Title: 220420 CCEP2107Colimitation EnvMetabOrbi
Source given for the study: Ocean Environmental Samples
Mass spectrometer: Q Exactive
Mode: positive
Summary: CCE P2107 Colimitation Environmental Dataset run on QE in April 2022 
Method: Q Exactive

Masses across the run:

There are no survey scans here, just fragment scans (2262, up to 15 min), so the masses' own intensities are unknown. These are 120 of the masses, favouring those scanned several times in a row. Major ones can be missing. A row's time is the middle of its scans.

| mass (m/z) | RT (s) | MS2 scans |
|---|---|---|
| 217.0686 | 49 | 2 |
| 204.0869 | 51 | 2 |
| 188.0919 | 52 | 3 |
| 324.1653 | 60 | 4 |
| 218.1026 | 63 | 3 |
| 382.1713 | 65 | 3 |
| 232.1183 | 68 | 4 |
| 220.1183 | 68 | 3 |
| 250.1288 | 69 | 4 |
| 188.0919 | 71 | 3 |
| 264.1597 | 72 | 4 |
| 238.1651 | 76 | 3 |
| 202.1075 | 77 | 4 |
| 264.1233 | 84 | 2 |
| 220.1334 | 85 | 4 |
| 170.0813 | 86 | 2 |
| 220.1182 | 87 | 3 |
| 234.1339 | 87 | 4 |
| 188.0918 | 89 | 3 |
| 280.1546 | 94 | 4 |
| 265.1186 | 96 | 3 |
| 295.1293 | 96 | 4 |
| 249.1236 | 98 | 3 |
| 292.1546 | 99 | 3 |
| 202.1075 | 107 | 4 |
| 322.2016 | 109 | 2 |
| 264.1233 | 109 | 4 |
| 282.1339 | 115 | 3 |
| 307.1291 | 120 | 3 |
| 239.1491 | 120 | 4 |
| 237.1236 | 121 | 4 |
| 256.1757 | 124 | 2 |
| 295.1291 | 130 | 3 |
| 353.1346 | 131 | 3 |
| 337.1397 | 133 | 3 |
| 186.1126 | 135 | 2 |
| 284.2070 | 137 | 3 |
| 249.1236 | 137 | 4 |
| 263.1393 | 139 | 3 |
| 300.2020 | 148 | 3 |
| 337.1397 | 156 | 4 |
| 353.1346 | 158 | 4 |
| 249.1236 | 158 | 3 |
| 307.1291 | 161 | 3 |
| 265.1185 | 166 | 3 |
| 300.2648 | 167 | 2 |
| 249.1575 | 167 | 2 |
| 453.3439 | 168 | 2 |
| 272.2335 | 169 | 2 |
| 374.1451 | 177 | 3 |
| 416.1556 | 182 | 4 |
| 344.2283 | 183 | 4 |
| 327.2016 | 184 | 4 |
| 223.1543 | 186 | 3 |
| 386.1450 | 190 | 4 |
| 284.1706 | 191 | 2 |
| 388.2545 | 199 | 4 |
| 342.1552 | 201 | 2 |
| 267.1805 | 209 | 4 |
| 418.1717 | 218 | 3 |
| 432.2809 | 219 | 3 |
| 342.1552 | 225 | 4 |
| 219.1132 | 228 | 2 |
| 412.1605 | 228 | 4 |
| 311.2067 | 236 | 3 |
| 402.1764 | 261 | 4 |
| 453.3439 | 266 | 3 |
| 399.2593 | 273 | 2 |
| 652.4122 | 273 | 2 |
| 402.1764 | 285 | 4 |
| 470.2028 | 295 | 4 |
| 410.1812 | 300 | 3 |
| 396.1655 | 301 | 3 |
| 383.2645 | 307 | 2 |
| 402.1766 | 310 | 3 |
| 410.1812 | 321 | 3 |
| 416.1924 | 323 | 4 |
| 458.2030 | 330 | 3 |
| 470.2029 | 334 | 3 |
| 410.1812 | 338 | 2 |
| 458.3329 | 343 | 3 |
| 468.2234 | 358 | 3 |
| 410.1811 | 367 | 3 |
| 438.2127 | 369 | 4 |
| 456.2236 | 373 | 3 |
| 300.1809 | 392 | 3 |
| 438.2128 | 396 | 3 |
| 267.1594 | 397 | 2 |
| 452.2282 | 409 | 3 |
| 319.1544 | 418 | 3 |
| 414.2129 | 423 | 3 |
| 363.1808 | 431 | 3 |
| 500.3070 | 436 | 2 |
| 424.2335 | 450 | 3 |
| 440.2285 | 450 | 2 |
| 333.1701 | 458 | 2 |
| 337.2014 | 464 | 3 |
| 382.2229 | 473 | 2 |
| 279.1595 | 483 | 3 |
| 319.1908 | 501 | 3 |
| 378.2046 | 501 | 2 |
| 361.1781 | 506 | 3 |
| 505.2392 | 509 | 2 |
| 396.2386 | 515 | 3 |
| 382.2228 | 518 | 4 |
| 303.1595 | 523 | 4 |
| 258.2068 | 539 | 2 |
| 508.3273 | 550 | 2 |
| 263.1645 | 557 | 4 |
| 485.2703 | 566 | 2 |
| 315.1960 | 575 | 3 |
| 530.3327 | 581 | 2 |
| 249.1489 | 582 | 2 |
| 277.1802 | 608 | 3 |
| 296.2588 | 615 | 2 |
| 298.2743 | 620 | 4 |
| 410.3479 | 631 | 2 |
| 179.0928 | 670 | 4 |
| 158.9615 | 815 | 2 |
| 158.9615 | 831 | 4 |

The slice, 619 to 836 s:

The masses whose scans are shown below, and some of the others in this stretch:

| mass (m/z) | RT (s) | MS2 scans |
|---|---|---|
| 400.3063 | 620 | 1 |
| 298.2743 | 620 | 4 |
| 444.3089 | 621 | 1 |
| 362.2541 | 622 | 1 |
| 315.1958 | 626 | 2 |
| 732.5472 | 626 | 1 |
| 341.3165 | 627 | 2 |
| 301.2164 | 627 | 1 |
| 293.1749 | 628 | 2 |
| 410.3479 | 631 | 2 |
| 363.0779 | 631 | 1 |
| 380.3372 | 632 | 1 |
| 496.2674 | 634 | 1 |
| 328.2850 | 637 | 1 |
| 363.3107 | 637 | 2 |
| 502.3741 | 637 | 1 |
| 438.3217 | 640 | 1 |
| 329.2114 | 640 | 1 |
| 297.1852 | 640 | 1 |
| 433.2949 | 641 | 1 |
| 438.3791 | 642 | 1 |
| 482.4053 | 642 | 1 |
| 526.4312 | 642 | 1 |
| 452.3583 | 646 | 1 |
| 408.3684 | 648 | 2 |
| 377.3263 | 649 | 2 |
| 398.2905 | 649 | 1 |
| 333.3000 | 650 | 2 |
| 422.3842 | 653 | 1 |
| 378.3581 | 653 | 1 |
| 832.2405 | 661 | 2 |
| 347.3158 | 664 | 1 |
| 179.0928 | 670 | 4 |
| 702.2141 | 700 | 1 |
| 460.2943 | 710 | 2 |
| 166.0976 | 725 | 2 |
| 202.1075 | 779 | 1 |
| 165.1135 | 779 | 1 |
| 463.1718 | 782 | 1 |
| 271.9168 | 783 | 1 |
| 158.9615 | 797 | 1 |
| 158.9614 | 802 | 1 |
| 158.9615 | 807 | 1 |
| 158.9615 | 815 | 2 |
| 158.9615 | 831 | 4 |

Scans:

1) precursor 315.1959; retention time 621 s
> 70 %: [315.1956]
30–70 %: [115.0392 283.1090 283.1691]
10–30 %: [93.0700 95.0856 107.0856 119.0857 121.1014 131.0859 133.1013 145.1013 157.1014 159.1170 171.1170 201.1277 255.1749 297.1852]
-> Composition C20H27O3+; not identified further.
Assigned peaks:
- 93.0700 = C7H9+
- 95.0856 = C7H11+
- 107.0856 = C8H11+
- 115.0392 = C5H7O3+
- 119.0857 = C9H11+
- 121.1014 = C9H13+
- 131.0859 = C10H11+
- 133.1013 = C10H13+
- 145.1013 = C11H13+
- 157.1014 = C12H13+
- 159.1170 = C12H15+
- 171.1170 = C13H15+
- 201.1277 = C14H17O+
- 255.1749 = C18H23O+ (C2H4O2 lost)
- 283.1691 = C19H23O2+ (CH4O lost)
- 297.1852 = C20H25O2+ (H2O lost)
- 315.1956 = C20H27O3+ (precursor)

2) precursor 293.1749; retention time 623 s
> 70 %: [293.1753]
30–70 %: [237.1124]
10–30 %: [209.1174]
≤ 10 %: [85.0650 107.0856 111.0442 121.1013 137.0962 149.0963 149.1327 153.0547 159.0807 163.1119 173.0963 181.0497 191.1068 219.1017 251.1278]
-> Likely formula C17H24O4 ([M+H]+, ion C17H25O4+). A better scan would help confirm this.
Assigned peaks:
- 85.0650 = C5H9O+
- 107.0856 = C8H11+
- 111.0442 = C6H7O2+
- 121.1013 = C9H13+
- 137.0962 = C9H13O+
- 149.0963 = C10H13O+
- 149.1327 = C11H17+
- 153.0547 = C8H9O3+
- 159.0807 = C11H11O+
- 163.1119 = C11H15O+
- 173.0963 = C12H13O+
- 181.0497 = C9H9O4+
- 191.1068 = C12H15O2+
- 209.1174 = C12H17O3+ (C5H8O lost)
- 219.1017 = C13H15O3+ (C4H10O lost)
- 237.1124 = C13H17O4+ (C4H8 lost)
- 251.1278 = C14H19O4+ (C3H6 lost)
- 293.1753 = C17H25O4+ (precursor)

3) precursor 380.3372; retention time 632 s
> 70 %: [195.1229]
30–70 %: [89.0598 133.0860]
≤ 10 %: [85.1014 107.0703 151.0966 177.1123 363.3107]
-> [M+NH4]+ of C20H42O5; a weak lead is 3,6,9,12-Tetraoxatetracosan-1-ol, CCCCCCCCCCCCOCCOCCOCCOCCO or something close to it. Likely class: Organooxygen compounds.
Assigned peaks:
- 85.1014 = C6H13+
- 107.0703 = C4H11O3+
- 151.0966 = C6H15O4+
- 195.1229 = C8H19O5+

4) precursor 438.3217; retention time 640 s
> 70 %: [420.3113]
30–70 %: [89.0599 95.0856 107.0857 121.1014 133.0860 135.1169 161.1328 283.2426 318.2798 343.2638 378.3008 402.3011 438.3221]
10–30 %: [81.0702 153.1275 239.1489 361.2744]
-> Composition C25H44NO5+; not identified further.
Assigned peaks:
- 81.0702 = C6H9+
- 95.0856 = C7H11+
- 107.0857 = C8H11+
- 121.1014 = C9H13+
- 135.1169 = C10H15+
- 153.1275 = C10H17O+
- 161.1328 = C12H17+
- 318.2798 = C21H36NO+
- 343.2638 = C23H35O2+
- 361.2744 = C23H37O3+ (C2H7NO2 lost)
- 378.3008 = C23H40NO3+ (C2H4O2 lost)
- 402.3011 = C25H40NO3+ (2 H2O lost)
- 420.3113 = C25H42NO4+ (H2O lost)
- 438.3221 = C25H44NO5+ (precursor)

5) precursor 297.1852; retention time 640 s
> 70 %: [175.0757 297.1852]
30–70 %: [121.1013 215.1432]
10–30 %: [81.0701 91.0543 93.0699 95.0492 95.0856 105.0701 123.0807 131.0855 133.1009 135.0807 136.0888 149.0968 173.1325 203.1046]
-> Composition C20H25O2+; not identified further.
Assigned peaks:
- 81.0701 = C6H9+
- 91.0543 = C7H7+
- 93.0699 = C7H9+
- 95.0492 = C6H7O+
- 95.0856 = C7H11+
- 105.0701 = C8H9+
- 121.1013 = C9H13+
- 123.0807 = C8H11O+
- 131.0855 = C10H11+
- 133.1009 = C10H13+
- 135.0807 = C9H11O+
- 136.0888 = C9H12O+•
- 149.0968 = C10H13O+
- 173.1325 = C13H17+
- 175.0757 = C11H11O2+
- 215.1432 = C15H19O+ (C5H6O lost)
- 297.1852 = C20H25O2+ (precursor)

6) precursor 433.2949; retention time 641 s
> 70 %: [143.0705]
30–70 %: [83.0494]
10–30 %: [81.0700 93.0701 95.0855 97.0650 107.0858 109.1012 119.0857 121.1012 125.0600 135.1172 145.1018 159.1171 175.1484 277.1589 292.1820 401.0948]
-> Composition C26H41O5+; not identified further.
Assigned peaks:
- 81.0700 = C6H9+
- 83.0494 = C5H7O+
- 93.0701 = C7H9+
- 95.0855 = C7H11+
- 97.0650 = C6H9O+
- 107.0858 = C8H11+
- 109.1012 = C8H13+
- 119.0857 = C9H11+
- 121.1012 = C9H13+
- 125.0600 = C7H9O2+
- 135.1172 = C10H15+
- 143.0705 = C7H11O3+
- 145.1018 = C11H13+
- 159.1171 = C12H15+
- 175.1484 = C13H19+

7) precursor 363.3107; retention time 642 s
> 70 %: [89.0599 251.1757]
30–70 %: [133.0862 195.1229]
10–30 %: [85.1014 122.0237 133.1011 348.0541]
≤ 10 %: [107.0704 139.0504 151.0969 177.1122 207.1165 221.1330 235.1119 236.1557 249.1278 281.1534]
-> Comes out with scan 3, and the two masses fit one molecule, C20H42O5, as [M+NH4]+ there and [M+H]+ here. That would make the ion C20H43O5+.
Assigned peaks:
- 85.1014 = C6H13+
- 107.0704 = C4H11O3+
- 133.1011 = C10H13+
- 151.0969 = C6H15O4+
- 195.1229 = C8H19O5+

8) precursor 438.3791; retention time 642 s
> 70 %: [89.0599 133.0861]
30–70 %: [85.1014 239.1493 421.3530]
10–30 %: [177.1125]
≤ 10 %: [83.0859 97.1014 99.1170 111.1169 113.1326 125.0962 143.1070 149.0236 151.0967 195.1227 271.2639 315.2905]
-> Likely formula C23H48O6 ([M+NH4]+, ion C23H52NO6+). Likely class: Organooxygen compounds.
Assigned peaks:
- 85.1014 = C6H13+
- 97.1014 = C7H13+
- 111.1169 = C8H15+
- 125.0962 = C8H13O+
- 151.0967 = C6H15O4+
- 195.1227 = C8H19O5+
- 239.1493 = C10H23O6+
- 421.3530 = C23H49O6+ (NH3 lost)

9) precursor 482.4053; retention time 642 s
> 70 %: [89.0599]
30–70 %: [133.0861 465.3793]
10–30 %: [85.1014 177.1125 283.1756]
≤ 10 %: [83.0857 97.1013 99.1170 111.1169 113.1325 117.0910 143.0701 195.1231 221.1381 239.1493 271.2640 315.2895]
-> Likely formula C25H52O7 ([M+NH4]+, ion C25H56NO7+). Likely class: Organooxygen compounds.
Assigned peaks:
- 85.1014 = C6H13+
- 195.1231 = C8H19O5+
- 283.1756 = C12H27O7+
- 465.3793 = C25H53O7+ (NH3 lost)

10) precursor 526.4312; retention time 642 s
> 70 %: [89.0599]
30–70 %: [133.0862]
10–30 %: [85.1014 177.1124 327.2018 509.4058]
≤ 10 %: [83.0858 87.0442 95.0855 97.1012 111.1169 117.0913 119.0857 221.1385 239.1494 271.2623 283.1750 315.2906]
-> Likely formula C27H56O8 ([M+NH4]+, ion C27H60NO8+). Likely class: Organooxygen compounds.
Assigned peaks:
- 85.1014 = C6H13+
- 97.1012 = C7H13+
- 111.1169 = C8H15+
- 117.0913 = C6H13O2+
- 119.0857 = C9H11+
- 239.1494 = C10H23O6+
- 327.2018 = C14H31O8+
- 509.4058 = C27H57O8+ (NH3 lost)
Possible structures for C27H56O8 [M+NH4]+ (probability):
- 0.19 CCCCCCCCCCCCCOCCOCCOCCOCCOCCOCCOCCO
- 0.10 CCCCCCCCCCCC(C)OCCOCCOCCOCCOCCOCCOCCO (in silico)
- 0.71 other

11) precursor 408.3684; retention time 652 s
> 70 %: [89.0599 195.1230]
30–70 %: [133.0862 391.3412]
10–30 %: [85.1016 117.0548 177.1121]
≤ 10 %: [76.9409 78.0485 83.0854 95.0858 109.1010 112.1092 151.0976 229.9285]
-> [M+NH4]+ of C22H46O5; a weak lead is 2-[2-[2-(2-tetradecoxyethoxy)ethoxy]ethoxy]ethanol, CCCCCCCCCCCCCCOCCOCCOCCOCCO or something close to it. Likely class: Organooxygen compounds.
Assigned peaks:
- 85.1016 = C6H13+
- 95.0858 = C7H11+
- 109.1010 = C8H13+
- 117.0548 = C5H9O3+
- 151.0976 = C6H15O4+
- 195.1230 = C8H19O5+
- 391.3412 = C22H47O5+ (NH3 lost)

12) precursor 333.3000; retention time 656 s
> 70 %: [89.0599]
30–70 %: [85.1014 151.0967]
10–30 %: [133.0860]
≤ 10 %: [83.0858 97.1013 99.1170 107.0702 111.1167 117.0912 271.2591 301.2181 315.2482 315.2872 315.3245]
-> [M+H]+ of C19H40O4; a weak lead is 2-[2-(2-tridecoxyethoxy)ethoxy]ethanol, CCCCCCCCCCCCCOCCOCCOCCO or something close to it. Likely class: Organooxygen compounds.
Assigned peaks:
- 85.1014 = C6H13+
- 107.0702 = C4H11O3+
- 117.0912 = C6H13O2+
- 151.0967 = C6H15O4+

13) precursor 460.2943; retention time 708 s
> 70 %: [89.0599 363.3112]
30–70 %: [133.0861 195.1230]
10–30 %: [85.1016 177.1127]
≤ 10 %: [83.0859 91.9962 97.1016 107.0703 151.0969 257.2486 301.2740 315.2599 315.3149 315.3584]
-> Likely CCCCCCCCCCCCOCCOCCOCCOCCOS(=O)(=O)O or a close isomer (C20H42O8S, [M+NH4]+). Likely class: Organic sulfuric acids and derivatives.
Assigned peaks:
- 85.1016 = C6H13+
- 89.0599 = C4H9O2+
- 107.0703 = C4H11O3+
- 133.0861 = C6H13O3+
- 151.0969 = C6H15O4+
- 177.1127 = C8H17O4+
- 195.1230 = C8H19O5+
- 363.3112 = C20H43O5+ (H3NO3S lost)

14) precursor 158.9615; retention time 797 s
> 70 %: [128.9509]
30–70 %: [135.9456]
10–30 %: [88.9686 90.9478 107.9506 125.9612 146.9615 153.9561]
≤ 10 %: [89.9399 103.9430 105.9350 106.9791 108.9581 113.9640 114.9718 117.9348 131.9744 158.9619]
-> Likely salt cluster ion.

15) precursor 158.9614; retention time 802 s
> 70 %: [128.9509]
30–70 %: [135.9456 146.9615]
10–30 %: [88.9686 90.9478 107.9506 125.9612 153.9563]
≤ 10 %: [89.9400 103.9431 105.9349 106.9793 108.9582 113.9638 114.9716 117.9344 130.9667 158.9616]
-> Likely salt cluster ion.

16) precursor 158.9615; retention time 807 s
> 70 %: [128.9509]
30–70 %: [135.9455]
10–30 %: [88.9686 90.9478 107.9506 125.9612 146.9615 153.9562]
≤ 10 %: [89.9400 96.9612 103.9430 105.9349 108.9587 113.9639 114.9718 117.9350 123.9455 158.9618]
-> Likely salt cluster ion.

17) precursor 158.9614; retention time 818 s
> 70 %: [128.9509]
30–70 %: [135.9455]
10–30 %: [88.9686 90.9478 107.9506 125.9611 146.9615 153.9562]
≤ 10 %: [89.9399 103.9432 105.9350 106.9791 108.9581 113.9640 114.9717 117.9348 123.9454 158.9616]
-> Likely salt cluster ion.

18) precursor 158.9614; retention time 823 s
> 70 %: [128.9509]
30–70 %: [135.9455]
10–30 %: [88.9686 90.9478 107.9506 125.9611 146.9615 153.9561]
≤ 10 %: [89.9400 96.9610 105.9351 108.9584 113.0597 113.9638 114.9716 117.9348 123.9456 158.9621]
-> Likely salt cluster ion.

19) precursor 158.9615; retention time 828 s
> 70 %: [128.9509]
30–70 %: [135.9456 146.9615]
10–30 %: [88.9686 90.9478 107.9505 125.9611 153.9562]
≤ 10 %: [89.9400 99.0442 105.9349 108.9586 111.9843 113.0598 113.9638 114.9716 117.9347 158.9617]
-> Likely salt cluster ion.

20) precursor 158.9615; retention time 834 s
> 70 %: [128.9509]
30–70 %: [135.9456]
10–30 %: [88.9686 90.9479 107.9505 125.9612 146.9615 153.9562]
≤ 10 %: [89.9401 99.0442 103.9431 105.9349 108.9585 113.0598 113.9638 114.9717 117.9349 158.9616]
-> Likely salt cluster ion.

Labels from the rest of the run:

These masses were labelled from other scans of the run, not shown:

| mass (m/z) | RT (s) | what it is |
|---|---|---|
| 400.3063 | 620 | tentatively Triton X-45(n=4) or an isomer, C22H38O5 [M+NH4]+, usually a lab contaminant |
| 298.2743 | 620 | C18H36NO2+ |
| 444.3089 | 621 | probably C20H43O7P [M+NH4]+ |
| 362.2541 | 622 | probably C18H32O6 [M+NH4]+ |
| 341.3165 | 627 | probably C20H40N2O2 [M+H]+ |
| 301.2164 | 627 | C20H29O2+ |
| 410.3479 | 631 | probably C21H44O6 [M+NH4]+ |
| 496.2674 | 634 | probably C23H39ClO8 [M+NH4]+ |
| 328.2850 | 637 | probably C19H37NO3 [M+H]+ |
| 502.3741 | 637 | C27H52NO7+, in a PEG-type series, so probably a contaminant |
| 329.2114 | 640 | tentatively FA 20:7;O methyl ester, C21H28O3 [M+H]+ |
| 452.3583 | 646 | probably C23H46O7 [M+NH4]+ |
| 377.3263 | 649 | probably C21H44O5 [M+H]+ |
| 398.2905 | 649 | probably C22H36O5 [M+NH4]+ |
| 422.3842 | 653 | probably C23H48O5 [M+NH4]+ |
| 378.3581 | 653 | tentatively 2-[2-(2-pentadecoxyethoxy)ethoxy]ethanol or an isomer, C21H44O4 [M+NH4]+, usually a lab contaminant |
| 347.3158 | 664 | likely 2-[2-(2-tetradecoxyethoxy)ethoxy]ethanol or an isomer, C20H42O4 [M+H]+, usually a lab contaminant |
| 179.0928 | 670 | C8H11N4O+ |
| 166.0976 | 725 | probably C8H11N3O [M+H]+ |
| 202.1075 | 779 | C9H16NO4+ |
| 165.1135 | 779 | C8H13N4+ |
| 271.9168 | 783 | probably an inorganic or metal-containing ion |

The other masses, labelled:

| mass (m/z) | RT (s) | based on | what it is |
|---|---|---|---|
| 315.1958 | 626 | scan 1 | C20H27O3+ |
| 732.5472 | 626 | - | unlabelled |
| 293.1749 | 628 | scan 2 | probably C17H24O4 [M+H]+ |
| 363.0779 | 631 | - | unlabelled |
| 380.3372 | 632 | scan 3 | tentatively 3,6,9,12-Tetraoxatetracosan-1-ol or an isomer, C20H42O5 [M+NH4]+, usually a lab contaminant |
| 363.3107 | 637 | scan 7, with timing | probably [M+H]+ of the molecule that gives 380.3372 (tentatively 3,6,9,12-Tetraoxatetracosan-1-ol or an isomer), usually a lab contaminant |
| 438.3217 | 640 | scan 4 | C25H44NO5+ |
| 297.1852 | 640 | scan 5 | C20H25O2+ |
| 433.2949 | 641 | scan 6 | C26H41O5+ |
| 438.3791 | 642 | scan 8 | probably C23H48O6 [M+NH4]+ |
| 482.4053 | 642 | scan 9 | probably C25H52O7 [M+NH4]+ |
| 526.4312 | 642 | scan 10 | probably C27H56O8 [M+NH4]+ |
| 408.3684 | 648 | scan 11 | tentatively 2-[2-[2-(2-tetradecoxyethoxy)ethoxy]ethoxy]ethanol or an isomer, C22H46O5 [M+NH4]+, usually a lab contaminant |
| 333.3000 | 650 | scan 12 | tentatively 2-[2-(2-tridecoxyethoxy)ethoxy]ethanol or an isomer, C19H40O4 [M+H]+, usually a lab contaminant |
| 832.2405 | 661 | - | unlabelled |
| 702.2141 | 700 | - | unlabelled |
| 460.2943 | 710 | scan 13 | likely CCCCCCCCCCCCOCCOCCOCCOCCOS(=O)(=O)O or an isomer, C20H42O8S [M+NH4]+, usually a lab contaminant |
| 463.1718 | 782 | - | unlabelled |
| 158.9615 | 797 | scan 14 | probably a salt cluster ion |
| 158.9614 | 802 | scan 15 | probably a salt cluster ion |
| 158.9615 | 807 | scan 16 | probably a salt cluster ion |
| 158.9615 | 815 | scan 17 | probably a salt cluster ion |
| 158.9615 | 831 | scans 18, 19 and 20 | probably a salt cluster ion |

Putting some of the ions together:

- At 632 s, 2 masses probably come from one molecule, tentatively 3,6,9,12-Tetraoxatetracosan-1-ol or an isomer (C20H42O5), usually a lab contaminant: 380.3372 [M+NH4]+ and 363.3107 [M+H]+.